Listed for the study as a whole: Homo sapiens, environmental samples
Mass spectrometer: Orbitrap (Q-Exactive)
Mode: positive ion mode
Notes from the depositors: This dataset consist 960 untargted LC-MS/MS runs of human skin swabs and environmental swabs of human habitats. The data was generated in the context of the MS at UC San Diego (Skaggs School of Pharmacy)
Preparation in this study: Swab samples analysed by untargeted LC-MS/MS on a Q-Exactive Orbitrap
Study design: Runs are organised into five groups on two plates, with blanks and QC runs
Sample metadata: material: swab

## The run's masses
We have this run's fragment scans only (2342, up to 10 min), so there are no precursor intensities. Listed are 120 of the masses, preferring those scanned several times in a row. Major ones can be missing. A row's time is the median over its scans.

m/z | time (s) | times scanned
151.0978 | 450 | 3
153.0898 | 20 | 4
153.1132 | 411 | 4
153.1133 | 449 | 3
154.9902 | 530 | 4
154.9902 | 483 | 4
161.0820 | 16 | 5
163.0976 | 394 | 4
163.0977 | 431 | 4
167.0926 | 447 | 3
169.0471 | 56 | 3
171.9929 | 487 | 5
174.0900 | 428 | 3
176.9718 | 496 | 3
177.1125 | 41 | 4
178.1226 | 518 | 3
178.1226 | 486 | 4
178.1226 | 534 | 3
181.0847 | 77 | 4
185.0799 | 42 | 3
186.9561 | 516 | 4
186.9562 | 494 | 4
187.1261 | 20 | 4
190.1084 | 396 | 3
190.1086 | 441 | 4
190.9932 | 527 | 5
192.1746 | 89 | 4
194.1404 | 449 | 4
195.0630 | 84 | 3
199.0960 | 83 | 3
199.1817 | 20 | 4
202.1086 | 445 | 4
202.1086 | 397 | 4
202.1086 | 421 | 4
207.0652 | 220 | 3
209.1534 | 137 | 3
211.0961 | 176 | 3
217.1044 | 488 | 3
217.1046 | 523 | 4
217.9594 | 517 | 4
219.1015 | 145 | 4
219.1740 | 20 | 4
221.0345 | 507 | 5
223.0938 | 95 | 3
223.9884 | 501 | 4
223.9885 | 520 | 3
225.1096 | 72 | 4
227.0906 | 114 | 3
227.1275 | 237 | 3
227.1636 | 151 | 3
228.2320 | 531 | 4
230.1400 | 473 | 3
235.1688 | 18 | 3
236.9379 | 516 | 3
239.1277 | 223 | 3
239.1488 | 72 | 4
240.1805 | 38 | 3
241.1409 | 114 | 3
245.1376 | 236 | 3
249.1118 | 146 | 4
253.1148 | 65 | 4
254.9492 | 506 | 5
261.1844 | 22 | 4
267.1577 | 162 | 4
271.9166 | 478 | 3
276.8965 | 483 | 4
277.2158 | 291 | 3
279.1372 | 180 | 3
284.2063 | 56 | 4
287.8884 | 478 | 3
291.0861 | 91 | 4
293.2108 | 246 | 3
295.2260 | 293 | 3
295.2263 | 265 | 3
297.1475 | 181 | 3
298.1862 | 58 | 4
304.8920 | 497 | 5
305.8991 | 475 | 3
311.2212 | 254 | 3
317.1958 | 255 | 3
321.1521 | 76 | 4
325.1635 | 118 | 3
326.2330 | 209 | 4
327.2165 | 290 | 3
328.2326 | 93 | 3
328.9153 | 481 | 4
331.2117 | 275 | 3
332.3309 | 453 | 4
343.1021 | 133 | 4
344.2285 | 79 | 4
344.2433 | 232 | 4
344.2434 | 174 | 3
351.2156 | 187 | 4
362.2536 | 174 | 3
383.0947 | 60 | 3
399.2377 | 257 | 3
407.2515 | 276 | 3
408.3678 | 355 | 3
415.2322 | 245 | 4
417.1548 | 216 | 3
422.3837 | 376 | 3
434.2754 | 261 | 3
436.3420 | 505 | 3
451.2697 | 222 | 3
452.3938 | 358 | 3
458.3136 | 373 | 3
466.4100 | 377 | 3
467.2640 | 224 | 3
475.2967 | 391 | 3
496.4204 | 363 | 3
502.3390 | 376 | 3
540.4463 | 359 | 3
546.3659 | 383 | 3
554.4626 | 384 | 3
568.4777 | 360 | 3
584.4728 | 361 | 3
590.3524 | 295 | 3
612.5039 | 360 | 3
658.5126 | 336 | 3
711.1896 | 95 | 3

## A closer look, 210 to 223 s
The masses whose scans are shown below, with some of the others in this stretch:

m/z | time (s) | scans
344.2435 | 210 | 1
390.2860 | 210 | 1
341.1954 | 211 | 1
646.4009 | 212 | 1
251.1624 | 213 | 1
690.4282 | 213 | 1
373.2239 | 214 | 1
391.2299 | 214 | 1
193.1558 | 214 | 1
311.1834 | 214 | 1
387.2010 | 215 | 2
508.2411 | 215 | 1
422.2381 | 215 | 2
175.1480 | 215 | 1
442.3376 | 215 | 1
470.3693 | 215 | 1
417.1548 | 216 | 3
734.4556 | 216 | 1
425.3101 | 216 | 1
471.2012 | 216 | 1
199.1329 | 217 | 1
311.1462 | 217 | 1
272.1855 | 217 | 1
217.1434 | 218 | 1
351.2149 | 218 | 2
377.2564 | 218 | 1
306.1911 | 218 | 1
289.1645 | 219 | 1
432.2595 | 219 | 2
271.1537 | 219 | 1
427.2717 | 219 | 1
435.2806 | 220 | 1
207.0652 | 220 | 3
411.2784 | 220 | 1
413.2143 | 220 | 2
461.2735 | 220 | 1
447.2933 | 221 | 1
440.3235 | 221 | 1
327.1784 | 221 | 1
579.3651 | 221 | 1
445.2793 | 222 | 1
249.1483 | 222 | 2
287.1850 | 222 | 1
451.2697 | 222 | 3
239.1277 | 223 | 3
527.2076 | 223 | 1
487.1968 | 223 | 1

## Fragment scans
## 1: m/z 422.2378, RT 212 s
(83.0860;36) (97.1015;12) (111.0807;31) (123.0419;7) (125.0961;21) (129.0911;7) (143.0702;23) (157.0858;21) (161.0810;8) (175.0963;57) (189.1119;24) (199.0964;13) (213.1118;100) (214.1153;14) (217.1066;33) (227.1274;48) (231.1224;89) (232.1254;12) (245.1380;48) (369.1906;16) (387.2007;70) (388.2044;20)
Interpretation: Fragments: 231.1224 C11H19O5+, 213.1118 C11H17O4+. Tentative composition C19H36NO9+.

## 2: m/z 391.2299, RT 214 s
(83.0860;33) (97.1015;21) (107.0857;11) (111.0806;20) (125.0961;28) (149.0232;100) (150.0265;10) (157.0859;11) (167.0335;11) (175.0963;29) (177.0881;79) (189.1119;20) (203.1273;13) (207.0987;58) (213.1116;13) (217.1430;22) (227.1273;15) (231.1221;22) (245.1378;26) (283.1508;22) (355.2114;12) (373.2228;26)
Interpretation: [M+H]+ of C15H30N6O6, probably Hexa(methoxymethyl)melamine, COCN(COC)c1nc(N(COC)COC)nc(N(COC)COC)n1. (p = 0.87). Likely class: Organonitrogen compounds. A better scan would help confirm this.
Ranked candidates for C15H30N6O6 [M+H]+:
  87% Hexa(methoxymethyl)melamine, COCN(COC)c1nc(N(COC)COC)nc(N(COC)COC)n1
  13% other

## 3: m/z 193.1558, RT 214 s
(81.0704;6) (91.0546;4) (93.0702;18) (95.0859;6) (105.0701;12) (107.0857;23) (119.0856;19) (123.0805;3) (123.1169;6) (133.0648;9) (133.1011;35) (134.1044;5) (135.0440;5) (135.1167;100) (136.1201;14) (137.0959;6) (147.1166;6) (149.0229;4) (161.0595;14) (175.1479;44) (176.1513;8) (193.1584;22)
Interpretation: Low-mass fragments fit 147.1166 C11H15+, 135.1167 C10H15+, 123.1169 C9H15+, 119.0856 C9H11+.

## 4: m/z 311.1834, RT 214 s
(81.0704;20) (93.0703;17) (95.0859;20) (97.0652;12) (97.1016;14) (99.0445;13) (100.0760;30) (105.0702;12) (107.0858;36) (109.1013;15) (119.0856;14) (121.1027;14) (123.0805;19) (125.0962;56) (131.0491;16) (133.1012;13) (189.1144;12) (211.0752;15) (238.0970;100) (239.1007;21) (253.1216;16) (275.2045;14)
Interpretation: Composition C17H27O5+; not identified further. This ion alone may not settle the call. (p = 0.94)

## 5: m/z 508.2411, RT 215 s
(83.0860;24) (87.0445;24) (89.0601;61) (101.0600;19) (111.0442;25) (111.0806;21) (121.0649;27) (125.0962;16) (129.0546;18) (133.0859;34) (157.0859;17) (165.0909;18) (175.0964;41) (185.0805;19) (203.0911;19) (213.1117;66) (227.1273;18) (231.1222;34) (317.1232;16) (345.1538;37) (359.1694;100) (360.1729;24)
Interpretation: Ranked ion formulas (unconfirmed): C26H35N3NaO6+, score 0.08. Low-mass fragments fit 121.0649 C8H9O+, 111.0442 C6H7O2+, 89.0601 C4H9O2+, 87.0445 C4H7O2+, 83.0860 C6H11+.

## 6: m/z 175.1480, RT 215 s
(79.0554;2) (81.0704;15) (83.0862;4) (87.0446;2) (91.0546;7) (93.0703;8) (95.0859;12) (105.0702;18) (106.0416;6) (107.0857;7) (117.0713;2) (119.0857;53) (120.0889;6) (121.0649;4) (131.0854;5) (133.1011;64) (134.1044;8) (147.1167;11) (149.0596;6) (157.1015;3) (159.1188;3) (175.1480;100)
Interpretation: Peaks explained: 119.0857 C9H11+, 105.0702 C8H9+, 95.0859 C7H11+, 81.0704 C6H9+. Composition C13H19+; not identified further. (p = 1.00).
Ranked candidates for C13H20O [M+H-H2O]+:
  12% 2,5,5-trimethyl-1,3,6,7-tetrahydronaphthalen-2-ol, CC1(O)CC=C2C(=CCCC2(C)C)C1
  3% CC1=CC2=CC(O)CC(C)(C)C2CC1 (in silico)
  85% other

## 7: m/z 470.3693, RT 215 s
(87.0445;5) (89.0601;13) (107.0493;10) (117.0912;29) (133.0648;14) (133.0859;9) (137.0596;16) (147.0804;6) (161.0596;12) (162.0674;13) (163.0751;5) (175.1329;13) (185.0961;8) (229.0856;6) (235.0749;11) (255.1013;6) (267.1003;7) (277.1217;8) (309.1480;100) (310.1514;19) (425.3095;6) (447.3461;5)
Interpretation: Tentative composition C23H52NO8+. A better scan would help confirm this.

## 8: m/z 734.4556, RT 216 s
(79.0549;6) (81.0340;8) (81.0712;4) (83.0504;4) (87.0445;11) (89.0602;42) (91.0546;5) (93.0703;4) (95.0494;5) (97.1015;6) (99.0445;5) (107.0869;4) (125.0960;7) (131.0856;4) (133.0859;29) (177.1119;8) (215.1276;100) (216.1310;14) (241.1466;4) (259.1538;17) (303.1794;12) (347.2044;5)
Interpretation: C33H68NO16+; most likely C33H64O16 as [M+NH4]+. No structure assigned. A better scan would help confirm this. (p = 0.70)

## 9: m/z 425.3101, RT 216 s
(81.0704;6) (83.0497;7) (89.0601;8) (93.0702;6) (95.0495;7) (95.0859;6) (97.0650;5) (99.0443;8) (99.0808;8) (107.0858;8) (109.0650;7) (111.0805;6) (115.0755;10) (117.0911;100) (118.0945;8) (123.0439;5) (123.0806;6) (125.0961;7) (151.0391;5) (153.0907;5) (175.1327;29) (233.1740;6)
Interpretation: [M+H]+ of C21H44O8; probably PPG (7), CC(O)COC(C)COC(C)COC(C)COC(C)COC(C)COC(C)CO or a near isomer. (p = 0.78). Likely class: Organooxygen compounds.
Ranked candidates for C21H44O8 [M+H]+:
  34% PPG (7), CC(O)COC(C)COC(C)COC(C)COC(C)COC(C)COC(C)CO
  5% OCCCOCCCOCCCOCCCOCCCOCCCOCCCO
  4% CC(O)COCC(C)OCC(C)OCC(C)OCC(C)OCC(C)OCC(C)O
  57% other

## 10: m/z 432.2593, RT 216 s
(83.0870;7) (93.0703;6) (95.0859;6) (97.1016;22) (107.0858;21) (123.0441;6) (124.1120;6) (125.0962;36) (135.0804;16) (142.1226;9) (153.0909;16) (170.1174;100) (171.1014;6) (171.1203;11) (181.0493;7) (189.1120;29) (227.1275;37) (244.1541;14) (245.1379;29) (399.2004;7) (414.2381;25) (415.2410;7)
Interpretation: Assigned product ions: 245.1379 C12H21O5+, 227.1275 C12H19O4+, 170.1174 C9H16NO2+. C21H38NO8+; most likely C21H37NO8 as [M+H]+. No structure assigned. (p = 0.91)

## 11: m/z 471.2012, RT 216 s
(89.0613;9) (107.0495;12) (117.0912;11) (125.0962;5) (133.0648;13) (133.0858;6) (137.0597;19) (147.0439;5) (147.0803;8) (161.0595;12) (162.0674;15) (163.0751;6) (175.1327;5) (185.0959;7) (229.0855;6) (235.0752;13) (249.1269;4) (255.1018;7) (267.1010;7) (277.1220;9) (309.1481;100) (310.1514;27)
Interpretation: Peaks explained: 309.1481 C20H21O3+, 137.0597 C8H9O2+, 133.0648 C9H9O+. Tentative composition C26H31O8+. (p = 0.75)

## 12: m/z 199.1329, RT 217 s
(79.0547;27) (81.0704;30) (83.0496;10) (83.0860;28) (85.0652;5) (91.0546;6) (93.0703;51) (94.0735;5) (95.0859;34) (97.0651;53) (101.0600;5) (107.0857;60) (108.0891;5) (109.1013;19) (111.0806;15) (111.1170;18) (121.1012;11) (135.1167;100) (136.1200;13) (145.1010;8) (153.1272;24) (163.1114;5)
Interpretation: Fragments: 135.1167 C10H15+, 107.0857 C8H11+, 97.0651 C6H9O+, 95.0859 C7H11+, 93.0703 C7H9+, 81.0704 C6H9+. Composition C11H19O3+; not identified further. (p = 1.00)

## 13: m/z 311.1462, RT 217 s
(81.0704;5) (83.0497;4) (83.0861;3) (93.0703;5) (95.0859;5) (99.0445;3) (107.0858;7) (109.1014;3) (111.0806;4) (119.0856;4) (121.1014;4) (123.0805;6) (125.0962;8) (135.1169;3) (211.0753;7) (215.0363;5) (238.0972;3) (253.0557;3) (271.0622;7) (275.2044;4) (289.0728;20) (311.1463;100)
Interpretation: Composition C14H24NaO6+; not identified further. This ion alone may not settle the call. (p = 0.97)

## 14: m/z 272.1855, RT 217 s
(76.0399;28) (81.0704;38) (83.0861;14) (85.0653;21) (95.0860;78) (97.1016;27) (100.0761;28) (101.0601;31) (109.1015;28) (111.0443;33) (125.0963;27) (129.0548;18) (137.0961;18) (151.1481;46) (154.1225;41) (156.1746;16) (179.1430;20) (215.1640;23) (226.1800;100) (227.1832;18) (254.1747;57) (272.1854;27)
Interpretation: Assigned ions: 254.1747 C14H24NO3+, 226.1800 C13H24NO2+, 95.0860 C7H11+. C14H26NO4+; most likely C14H25NO4 as [M+H]+. No structure assigned. (p = 0.76)

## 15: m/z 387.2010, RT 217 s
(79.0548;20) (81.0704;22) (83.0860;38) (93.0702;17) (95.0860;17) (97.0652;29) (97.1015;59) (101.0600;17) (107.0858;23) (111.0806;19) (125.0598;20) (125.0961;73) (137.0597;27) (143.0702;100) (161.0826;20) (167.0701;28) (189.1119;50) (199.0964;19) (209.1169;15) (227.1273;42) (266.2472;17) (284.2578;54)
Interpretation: Ranked ion formulas (unconfirmed): C19H31O8+, score 0.85. If C19H31O8+: fragments: 189.1119 C9H17O4+, 143.0702 C7H11O3+, 97.1015 C7H13+.

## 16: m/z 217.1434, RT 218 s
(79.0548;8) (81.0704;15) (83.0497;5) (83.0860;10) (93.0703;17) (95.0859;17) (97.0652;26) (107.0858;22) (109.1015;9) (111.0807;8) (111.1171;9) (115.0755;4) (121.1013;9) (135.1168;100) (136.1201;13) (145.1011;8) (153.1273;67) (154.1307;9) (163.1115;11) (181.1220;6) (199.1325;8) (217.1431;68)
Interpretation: Assigned ions: 153.1273 C10H17O+, 135.1168 C10H15+. Composition C11H21O4+; not identified further. (p = 1.00) Likely class: Fatty Acyls.

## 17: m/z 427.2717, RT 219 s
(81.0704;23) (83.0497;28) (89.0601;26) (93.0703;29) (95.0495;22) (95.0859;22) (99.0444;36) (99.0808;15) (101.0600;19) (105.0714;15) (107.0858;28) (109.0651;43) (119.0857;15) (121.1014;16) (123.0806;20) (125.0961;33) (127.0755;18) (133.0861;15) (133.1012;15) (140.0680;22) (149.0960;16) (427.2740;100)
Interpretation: Low-mass fragments fit 109.0651 C7H9O+, 107.0858 C8H11+, 99.0444 C5H7O2+, 93.0703 C7H9+, 83.0497 C5H7O+.

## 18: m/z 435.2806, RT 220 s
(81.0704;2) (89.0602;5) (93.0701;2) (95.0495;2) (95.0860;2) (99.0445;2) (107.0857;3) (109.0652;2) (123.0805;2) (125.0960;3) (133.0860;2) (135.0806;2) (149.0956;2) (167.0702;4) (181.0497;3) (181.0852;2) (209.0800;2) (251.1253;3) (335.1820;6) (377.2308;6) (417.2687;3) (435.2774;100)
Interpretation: Low-mass fragments fit 109.0652 C7H9O+, 107.0857 C8H11+, 95.0860 C7H11+, 89.0602 C4H9O2+, 81.0704 C6H9+.

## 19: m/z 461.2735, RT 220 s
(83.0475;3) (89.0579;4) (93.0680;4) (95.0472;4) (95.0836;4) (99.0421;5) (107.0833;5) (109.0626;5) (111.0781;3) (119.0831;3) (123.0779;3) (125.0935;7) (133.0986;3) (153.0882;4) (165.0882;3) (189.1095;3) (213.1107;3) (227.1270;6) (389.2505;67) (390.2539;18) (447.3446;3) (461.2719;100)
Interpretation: Tentative composition C21H42NaO9+. A better scan would help confirm this. (p = 0.64).
Ranked candidates for C21H42O9 [M+Na]+:
  13% CC(O)COC(C)COC(C)COC(C)COC(C)COC(C)COCCC(=O)O
  6% CC(O)COC(C)COC(C)COC(C)COC(C)COC(C)COC(C)C(=O)O (in silico)
  81% other

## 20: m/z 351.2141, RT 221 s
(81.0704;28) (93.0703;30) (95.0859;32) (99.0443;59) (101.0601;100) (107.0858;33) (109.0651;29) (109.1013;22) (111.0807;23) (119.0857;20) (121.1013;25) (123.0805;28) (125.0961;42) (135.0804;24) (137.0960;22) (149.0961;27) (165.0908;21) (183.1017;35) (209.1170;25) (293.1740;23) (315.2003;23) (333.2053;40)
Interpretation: Ranked ion formulas (unconfirmed): C18H32NaO5+, score 0.37. Mass differences fit H2O to 333.2053. Low-mass fragments fit 107.0858 C8H11+, 101.0601 C5H9O2+, 99.0443 C5H7O2+, 95.0859 C7H11+, 93.0703 C7H9+.

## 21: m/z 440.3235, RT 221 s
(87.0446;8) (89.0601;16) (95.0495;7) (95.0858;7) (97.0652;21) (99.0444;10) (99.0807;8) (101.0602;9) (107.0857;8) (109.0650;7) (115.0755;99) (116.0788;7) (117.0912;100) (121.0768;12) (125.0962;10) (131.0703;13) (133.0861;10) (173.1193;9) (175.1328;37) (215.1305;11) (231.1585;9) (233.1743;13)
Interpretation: Assigned ions: 117.0912 C6H13O2+, 115.0755 C6H11O2+. C21H46NO8+; most likely C21H42O8 as [M+NH4]+. No structure assigned. (p = 0.81)

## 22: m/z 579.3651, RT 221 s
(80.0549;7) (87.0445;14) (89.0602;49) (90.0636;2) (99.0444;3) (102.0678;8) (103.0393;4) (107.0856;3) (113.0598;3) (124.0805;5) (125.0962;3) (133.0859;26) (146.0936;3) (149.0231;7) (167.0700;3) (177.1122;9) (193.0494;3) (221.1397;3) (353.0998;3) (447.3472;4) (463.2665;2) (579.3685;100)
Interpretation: Low-mass fragments fit 113.0598 C6H9O2+, 103.0393 C4H7O3+, 99.0444 C5H7O2+, 89.0602 C4H9O2+, 87.0445 C4H7O2+.

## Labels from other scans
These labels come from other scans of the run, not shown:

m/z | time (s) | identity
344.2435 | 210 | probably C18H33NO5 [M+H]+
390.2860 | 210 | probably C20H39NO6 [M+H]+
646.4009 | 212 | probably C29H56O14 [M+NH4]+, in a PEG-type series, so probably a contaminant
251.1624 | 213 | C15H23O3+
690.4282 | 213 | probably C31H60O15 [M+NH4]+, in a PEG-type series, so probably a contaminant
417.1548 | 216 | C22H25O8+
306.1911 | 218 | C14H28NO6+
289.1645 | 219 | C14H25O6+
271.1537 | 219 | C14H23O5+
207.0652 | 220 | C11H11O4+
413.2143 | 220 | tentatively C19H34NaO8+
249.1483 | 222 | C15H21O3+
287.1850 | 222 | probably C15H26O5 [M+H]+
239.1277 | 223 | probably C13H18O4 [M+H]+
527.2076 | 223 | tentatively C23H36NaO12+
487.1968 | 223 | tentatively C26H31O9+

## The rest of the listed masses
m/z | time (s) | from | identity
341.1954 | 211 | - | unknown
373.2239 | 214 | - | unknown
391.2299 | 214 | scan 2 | likely Hexa(methoxymethyl)melamine, C15H30N6O6 [M+H]+, usually a lab contaminant
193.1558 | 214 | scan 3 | unknown
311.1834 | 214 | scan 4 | probably C17H27O5+
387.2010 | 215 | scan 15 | unknown
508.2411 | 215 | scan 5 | unknown
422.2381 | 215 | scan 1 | tentatively C19H36NO9+
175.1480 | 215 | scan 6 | C13H19+
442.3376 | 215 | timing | probably [M+NH4]+ of the molecule that gives 425.3101 (likely PPG (7) or an isomer), usually a lab contaminant
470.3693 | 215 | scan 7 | tentatively C23H52NO8+
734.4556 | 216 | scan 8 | probably C33H64O16 [M+NH4]+, in a PEG-type series, so probably a contaminant
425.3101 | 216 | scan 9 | likely PPG (7) or an isomer, C21H44O8 [M+H]+, usually a lab contaminant
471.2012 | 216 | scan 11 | tentatively C26H31O8+
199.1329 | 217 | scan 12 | C11H19O3+
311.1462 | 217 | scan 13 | probably C14H24NaO6+
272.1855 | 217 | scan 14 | probably C14H25NO4 [M+H]+
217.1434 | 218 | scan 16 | C11H21O4+
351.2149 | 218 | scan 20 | unknown
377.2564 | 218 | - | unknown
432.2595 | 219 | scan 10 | probably C21H37NO8 [M+H]+
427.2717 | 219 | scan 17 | unknown
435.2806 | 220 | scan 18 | unknown
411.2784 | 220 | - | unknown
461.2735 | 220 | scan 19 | tentatively C21H42NaO9+
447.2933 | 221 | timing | probably [M+Na]+ of the molecule that gives 425.3101 (likely PPG (7) or an isomer), usually a lab contaminant
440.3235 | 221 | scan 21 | probably C21H42O8 [M+NH4]+
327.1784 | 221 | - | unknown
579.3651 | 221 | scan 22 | unknown
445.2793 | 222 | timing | probably [M+Na]+ of the molecule that gives 440.3235 (C21H42O8)
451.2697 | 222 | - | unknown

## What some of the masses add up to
- At 216 s, 3 masses probably come from one molecule, likely PPG (7) or an isomer (C21H44O8), usually a lab contaminant: 425.3101 [M+H]+, 447.2933 [M+Na]+ and 442.3376 [M+NH4]+.
- At 221 s, 2 masses probably come from one molecule, C21H42O8: 440.3235 [M+NH4]+ and 445.2793 [M+Na]+.